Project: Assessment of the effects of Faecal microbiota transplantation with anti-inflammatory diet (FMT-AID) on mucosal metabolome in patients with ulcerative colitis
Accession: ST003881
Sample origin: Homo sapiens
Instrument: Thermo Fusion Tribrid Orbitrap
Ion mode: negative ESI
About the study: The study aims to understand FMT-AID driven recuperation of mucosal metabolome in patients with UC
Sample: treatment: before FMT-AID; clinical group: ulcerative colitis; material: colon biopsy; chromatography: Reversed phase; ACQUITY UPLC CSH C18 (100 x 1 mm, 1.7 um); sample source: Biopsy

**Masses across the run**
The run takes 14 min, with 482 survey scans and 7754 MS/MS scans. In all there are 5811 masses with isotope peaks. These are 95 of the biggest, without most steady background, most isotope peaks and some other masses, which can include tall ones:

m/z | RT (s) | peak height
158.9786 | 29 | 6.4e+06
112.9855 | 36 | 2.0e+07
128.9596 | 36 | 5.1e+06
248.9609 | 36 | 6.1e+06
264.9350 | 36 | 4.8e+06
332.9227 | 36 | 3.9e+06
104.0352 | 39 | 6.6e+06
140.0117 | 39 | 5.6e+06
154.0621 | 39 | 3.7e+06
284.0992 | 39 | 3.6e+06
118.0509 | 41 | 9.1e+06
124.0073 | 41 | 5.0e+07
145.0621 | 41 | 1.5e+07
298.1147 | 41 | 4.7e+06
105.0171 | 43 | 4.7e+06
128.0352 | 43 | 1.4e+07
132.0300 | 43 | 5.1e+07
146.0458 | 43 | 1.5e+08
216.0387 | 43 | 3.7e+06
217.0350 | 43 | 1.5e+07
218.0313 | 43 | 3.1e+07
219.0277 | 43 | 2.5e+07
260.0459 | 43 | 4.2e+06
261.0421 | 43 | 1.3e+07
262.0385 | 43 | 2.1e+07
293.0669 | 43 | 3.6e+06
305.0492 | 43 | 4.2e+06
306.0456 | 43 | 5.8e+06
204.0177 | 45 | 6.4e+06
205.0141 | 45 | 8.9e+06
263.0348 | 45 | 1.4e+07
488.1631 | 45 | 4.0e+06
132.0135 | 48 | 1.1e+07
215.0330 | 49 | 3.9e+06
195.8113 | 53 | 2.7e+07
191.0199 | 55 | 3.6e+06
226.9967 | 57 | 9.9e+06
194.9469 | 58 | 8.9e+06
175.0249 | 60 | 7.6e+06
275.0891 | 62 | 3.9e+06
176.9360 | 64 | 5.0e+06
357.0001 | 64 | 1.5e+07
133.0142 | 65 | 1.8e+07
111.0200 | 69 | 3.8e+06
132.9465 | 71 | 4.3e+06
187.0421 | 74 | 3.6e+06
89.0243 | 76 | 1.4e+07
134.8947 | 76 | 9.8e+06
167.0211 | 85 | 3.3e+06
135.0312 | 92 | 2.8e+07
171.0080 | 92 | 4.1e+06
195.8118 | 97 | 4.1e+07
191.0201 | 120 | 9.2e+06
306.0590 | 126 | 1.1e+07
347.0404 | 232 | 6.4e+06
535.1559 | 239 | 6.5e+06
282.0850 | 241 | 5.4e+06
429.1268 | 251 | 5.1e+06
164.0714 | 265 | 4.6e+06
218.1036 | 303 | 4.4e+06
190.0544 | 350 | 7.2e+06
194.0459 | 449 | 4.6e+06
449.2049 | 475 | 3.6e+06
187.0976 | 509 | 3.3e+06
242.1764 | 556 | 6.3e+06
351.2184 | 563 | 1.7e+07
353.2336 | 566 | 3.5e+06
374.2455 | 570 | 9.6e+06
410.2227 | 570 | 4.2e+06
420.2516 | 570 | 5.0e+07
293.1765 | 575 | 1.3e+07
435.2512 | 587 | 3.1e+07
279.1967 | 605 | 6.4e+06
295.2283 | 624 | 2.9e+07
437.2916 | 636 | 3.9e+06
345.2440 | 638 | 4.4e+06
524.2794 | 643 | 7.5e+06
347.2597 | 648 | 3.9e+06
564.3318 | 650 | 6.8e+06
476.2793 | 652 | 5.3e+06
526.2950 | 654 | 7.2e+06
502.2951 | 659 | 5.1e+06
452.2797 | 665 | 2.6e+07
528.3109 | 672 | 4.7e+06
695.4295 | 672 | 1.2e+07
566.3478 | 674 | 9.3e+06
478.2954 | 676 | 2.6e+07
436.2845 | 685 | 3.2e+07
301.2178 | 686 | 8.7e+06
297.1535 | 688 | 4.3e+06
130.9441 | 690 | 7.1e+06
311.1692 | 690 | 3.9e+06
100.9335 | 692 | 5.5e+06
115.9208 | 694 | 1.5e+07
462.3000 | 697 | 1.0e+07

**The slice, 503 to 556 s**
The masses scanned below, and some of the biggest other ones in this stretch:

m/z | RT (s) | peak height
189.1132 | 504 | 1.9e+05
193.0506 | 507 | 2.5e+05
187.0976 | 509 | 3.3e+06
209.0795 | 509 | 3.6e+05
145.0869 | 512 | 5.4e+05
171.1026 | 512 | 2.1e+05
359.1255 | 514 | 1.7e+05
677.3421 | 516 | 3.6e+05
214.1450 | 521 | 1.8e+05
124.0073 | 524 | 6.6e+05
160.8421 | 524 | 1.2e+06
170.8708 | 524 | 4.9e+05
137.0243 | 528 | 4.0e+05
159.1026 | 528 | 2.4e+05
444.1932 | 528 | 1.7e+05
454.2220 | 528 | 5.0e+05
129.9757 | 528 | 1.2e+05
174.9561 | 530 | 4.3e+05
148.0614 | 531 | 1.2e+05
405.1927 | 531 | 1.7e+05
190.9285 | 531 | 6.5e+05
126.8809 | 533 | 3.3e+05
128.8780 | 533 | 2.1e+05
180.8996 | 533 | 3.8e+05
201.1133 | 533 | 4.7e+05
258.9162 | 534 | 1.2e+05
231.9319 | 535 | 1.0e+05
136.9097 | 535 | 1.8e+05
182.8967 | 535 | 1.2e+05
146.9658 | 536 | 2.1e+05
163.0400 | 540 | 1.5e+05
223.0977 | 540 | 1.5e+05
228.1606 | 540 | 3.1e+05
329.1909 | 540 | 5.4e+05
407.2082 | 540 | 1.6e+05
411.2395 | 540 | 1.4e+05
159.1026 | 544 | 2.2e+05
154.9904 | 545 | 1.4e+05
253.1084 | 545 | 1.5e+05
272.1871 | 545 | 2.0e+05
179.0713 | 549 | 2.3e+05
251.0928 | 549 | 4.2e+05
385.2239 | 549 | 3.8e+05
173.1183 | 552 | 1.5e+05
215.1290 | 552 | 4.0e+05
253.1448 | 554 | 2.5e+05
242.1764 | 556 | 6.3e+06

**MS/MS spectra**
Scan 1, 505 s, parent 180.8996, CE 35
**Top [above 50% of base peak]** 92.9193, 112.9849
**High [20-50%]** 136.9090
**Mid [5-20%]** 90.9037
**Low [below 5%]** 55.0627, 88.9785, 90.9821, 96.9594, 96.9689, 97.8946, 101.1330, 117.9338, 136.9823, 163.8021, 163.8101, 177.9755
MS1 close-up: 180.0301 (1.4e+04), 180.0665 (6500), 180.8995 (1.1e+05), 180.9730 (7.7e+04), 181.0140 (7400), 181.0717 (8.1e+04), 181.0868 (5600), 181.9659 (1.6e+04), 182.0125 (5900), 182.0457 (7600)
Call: Likely inorganic or metal-containing ion. The spectrum may be mixed.

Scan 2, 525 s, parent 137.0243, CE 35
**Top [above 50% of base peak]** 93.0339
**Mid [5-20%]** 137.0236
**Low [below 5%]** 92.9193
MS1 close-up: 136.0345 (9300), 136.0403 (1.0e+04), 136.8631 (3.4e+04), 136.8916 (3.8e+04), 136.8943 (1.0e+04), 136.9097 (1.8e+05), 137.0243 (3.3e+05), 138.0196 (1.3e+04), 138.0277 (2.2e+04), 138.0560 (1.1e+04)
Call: C7H5O3-; most likely C7H6O3 as [M-H]-. No structure assigned.
Assigned peaks:
- 137.0236 C7H5O3- precursor
- 93.0339 C6H5O- (CO2 lost)
Ranked candidates for C7H6O3 [M-H]-:
- Salicylic acid, O=C(O)c1ccccc1O, p=0.49
- 4-Hydroxybenzoic acid, O=C(O)c1ccc(O)cc1, p=0.18
- none of these, p=0.33

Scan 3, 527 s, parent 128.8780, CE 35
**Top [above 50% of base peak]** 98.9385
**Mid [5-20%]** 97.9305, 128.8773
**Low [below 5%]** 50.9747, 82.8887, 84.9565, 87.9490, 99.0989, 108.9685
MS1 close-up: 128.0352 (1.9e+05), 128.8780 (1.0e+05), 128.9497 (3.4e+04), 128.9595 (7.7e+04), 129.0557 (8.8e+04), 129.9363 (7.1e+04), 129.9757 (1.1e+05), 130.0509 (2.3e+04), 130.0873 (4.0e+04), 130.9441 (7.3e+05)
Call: Likely inorganic or metal-containing ion. The spectrum may be mixed.

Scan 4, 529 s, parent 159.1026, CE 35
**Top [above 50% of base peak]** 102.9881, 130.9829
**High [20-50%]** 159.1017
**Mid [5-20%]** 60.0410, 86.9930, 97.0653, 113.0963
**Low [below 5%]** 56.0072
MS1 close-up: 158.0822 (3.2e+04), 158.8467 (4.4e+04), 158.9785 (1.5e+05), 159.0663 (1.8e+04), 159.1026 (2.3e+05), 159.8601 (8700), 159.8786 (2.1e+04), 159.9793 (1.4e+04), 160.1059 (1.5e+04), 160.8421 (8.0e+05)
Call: Best ion formula, uncertain: C8H15O3-. Some main peaks are unassigned, so the spectrum may be mixed.

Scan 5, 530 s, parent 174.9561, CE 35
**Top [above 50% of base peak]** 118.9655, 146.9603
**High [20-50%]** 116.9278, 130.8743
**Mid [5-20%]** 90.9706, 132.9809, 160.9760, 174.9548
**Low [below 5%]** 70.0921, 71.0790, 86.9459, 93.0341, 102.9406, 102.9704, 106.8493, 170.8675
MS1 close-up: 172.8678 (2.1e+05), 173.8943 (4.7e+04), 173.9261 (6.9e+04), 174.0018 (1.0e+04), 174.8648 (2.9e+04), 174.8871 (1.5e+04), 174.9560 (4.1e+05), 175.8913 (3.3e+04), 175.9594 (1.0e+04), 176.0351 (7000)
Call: Probably not a sample metabolite as such: calcium adduct ion, CaC3H3O6-.

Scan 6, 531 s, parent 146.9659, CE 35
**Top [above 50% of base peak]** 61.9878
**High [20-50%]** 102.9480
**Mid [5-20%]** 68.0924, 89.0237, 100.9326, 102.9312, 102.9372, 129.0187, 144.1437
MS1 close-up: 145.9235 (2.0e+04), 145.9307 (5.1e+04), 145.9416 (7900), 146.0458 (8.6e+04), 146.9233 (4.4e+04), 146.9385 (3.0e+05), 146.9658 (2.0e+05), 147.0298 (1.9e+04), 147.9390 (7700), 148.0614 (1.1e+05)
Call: Not annotated. The spectrum may be mixed.

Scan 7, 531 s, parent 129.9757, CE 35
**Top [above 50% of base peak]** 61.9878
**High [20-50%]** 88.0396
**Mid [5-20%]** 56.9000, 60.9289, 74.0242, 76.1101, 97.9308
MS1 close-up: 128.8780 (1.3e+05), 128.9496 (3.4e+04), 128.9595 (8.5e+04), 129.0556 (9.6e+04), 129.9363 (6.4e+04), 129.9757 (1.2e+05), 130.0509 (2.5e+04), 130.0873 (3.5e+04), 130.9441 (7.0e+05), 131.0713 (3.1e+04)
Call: No annotation. The spectrum may be mixed.

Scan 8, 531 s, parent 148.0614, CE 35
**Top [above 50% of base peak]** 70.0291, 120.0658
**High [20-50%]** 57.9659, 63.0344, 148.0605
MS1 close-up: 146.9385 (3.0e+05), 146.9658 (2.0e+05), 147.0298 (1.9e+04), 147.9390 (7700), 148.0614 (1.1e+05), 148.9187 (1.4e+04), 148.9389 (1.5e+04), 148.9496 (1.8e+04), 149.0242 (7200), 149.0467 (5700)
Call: C5H10NO4-; most likely C5H11NO4 as [M-H]-. No structure assigned. A better scan would help confirm this.
Assigned peaks:
- 148.0605 C5H10NO4- precursor
- 120.0658 C4H10NO3- (CO lost)
- 70.0291 C3H4NO- (C2H6O3 lost)
Ranked candidates for C5H11NO4 [M-H]-:
- N-[1,3-dihydroxy-2-(hydroxymethyl)propan-2-yl]formamide, O=CNC(CO)(CO)CO, p=0.31
- N-(2,3,4-trihydroxybutyl)formamide, O=CNCC(O)C(O)CO, p=0.03
- none of these, p=0.66

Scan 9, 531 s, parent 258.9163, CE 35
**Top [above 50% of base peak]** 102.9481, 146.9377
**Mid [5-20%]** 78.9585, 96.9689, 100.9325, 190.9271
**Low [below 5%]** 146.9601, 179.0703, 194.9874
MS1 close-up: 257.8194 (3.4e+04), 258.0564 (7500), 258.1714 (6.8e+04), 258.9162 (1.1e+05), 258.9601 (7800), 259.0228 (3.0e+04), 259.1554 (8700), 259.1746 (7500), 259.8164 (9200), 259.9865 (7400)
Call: Likely inorganic or metal-containing ion. The spectrum may be mixed.

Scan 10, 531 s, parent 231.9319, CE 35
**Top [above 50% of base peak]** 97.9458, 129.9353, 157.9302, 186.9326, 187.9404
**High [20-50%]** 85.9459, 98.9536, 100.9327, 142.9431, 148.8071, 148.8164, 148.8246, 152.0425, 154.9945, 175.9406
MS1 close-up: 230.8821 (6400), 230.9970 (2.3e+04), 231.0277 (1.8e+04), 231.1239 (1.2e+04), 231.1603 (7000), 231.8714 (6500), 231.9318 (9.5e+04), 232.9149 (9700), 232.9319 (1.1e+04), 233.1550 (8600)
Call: Likely inorganic or metal-containing ion.

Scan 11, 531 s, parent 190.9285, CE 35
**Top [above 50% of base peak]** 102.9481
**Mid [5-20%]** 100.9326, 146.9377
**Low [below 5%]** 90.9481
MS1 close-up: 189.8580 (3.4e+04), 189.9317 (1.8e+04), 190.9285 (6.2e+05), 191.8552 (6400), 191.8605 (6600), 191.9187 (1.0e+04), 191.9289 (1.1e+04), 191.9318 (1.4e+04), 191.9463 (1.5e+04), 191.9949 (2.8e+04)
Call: Likely inorganic or metal-containing ion.

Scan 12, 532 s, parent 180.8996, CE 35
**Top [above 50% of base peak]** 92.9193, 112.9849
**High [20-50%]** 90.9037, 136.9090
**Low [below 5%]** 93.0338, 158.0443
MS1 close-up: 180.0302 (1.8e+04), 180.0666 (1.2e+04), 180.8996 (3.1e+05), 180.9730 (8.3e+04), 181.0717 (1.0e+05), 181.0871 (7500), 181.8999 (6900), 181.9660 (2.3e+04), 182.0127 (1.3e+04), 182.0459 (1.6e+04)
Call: Likely inorganic or metal-containing ion.

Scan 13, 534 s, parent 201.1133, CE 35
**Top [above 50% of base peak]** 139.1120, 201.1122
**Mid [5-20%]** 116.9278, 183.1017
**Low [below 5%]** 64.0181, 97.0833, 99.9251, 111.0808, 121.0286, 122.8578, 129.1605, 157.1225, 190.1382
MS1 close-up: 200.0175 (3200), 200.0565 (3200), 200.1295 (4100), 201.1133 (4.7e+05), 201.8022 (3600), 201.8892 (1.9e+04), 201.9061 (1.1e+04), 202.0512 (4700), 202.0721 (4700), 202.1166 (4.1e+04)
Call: C10H17O4-; most likely C10H18O4 as [M-H]-. No structure assigned. Likely class: Fatty Acyls.
Assigned peaks:
- 201.1122 C10H17O4- precursor
- 183.1017 C10H15O3- (H2O lost)
- 139.1120 C9H15O- (CH2O3 lost)

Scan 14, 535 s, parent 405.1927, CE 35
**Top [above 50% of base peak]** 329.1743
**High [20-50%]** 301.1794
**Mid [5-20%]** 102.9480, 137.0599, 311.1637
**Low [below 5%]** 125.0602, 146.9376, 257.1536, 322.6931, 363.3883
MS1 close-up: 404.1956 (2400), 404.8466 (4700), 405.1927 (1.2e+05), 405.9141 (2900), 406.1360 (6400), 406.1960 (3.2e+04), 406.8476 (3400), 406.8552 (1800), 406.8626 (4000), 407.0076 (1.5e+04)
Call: Ion formula C22H29O7-; adduct and structure open. Likely class: Steroids and steroid derivatives.
Assigned peaks:
- 329.1743 C20H25O4- (C2H4O3 lost)
- 311.1637 C20H23O3- (C2H6O4 lost)
- 301.1794 C19H25O3-
- 137.0599 C8H9O2-

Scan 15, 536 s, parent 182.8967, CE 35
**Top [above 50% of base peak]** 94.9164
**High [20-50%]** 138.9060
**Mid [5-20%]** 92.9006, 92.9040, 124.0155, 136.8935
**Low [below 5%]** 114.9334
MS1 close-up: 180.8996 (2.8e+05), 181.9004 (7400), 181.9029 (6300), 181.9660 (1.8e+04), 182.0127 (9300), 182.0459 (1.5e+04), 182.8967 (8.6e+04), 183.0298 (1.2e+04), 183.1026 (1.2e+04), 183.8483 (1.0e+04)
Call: Likely inorganic or metal-containing ion.

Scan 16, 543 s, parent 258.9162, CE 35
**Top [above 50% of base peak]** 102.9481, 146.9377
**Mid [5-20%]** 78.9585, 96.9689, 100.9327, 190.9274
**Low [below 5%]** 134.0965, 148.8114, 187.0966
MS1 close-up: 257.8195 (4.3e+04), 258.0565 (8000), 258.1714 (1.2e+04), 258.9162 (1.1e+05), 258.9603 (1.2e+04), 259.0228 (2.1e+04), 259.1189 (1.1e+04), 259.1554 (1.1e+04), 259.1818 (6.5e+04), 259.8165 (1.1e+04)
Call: Likely inorganic or metal-containing ion. The spectrum may be mixed.

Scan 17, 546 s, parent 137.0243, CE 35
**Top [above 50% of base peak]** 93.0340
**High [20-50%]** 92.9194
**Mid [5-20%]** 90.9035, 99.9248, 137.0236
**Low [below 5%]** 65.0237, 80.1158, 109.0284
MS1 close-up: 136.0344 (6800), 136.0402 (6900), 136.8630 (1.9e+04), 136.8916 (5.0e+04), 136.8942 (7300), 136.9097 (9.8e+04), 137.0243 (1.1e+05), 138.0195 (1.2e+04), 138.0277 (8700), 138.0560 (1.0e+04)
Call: C7H5O3-; most likely C7H6O3 as [M-H]-. No structure assigned. The spectrum may be mixed.
Assigned peaks:
- 137.0236 C7H5O3- precursor
- 93.0340 C6H5O- (CO2 lost)
Ranked candidates for C7H6O3 [M-H]-:
- Salicylic acid, O=C(O)c1ccccc1O, p=0.28
- 4-Hydroxybenzoic acid, O=C(O)c1ccc(O)cc1, p=0.15
- O=C(O)C1=CC(=CO)C=C1, p=0.09
- 3-hydroxybenzoic acid, O=C(O)c1cccc(O)c1, p=0.09
- none of these, p=0.39

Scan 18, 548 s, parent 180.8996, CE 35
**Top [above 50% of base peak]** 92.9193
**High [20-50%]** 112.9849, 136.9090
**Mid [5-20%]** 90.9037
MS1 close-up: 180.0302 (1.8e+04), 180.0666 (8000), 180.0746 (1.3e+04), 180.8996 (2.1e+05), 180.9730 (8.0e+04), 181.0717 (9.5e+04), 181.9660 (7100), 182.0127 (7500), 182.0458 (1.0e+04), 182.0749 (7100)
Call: Likely inorganic or metal-containing ion.

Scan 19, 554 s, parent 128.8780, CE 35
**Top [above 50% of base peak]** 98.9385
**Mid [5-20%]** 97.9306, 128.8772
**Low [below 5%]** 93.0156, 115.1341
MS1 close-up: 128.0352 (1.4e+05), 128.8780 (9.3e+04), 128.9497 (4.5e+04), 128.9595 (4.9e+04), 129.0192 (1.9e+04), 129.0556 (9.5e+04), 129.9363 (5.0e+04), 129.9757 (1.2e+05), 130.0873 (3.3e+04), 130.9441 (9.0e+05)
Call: Likely inorganic or metal-containing ion. The spectrum may be mixed.

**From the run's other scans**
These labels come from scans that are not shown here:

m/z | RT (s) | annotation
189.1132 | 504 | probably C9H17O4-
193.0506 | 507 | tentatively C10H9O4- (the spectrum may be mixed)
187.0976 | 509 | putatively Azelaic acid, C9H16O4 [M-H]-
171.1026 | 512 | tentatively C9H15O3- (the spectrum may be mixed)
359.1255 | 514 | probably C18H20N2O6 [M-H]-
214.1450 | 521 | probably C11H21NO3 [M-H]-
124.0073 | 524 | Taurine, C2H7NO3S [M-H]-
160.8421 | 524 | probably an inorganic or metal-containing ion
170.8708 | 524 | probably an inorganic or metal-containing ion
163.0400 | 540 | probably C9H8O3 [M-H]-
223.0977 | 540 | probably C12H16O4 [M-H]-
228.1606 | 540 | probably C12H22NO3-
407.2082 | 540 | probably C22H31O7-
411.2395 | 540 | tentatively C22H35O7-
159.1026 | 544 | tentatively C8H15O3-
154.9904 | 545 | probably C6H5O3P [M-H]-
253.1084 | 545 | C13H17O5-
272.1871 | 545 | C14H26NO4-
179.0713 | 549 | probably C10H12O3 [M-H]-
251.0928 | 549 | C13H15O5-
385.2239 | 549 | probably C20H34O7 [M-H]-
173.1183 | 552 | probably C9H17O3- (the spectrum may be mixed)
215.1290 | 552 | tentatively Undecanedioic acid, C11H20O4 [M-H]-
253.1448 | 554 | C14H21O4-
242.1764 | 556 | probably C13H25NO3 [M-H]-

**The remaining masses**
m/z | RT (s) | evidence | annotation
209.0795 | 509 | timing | probably [M+Na-2H]- of the molecule that gives 187.0976 (putatively Azelaic acid)
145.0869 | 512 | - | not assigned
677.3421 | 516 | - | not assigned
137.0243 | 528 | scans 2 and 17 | probably C7H6O3 [M-H]-
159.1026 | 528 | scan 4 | tentatively C8H15O3- (the spectrum may be mixed)
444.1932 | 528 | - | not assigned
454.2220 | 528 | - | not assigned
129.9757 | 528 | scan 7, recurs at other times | not assigned (perhaps background, or a peak's tail)
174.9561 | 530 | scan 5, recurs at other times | probably a calcium adduct ion (perhaps background, or a peak's tail)
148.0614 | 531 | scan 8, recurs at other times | probably C5H11NO4 [M-H]- (perhaps background, or a peak's tail)
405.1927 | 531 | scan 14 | C22H29O7-
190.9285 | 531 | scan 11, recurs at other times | probably an inorganic or metal-containing ion (perhaps background, or a peak's tail)
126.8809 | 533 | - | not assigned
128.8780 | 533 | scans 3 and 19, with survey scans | probably an isotope peak of 126.8809
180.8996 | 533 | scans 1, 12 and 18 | probably an inorganic or metal-containing ion
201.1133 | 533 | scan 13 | probably C10H18O4 [M-H]-
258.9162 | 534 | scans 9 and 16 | probably an inorganic or metal-containing ion
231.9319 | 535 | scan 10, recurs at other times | probably an inorganic or metal-containing ion (perhaps background, or a peak's tail)
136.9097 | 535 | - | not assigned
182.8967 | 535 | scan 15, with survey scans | probably an isotope peak of 180.8996
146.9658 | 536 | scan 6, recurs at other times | not assigned (perhaps background, or a peak's tail)
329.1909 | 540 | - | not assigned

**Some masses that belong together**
- At 509 s, 2 masses probably come from one molecule, putatively Azelaic acid (C9H16O4): 187.0976 [M-H]- and 209.0795 [M+Na-2H]-.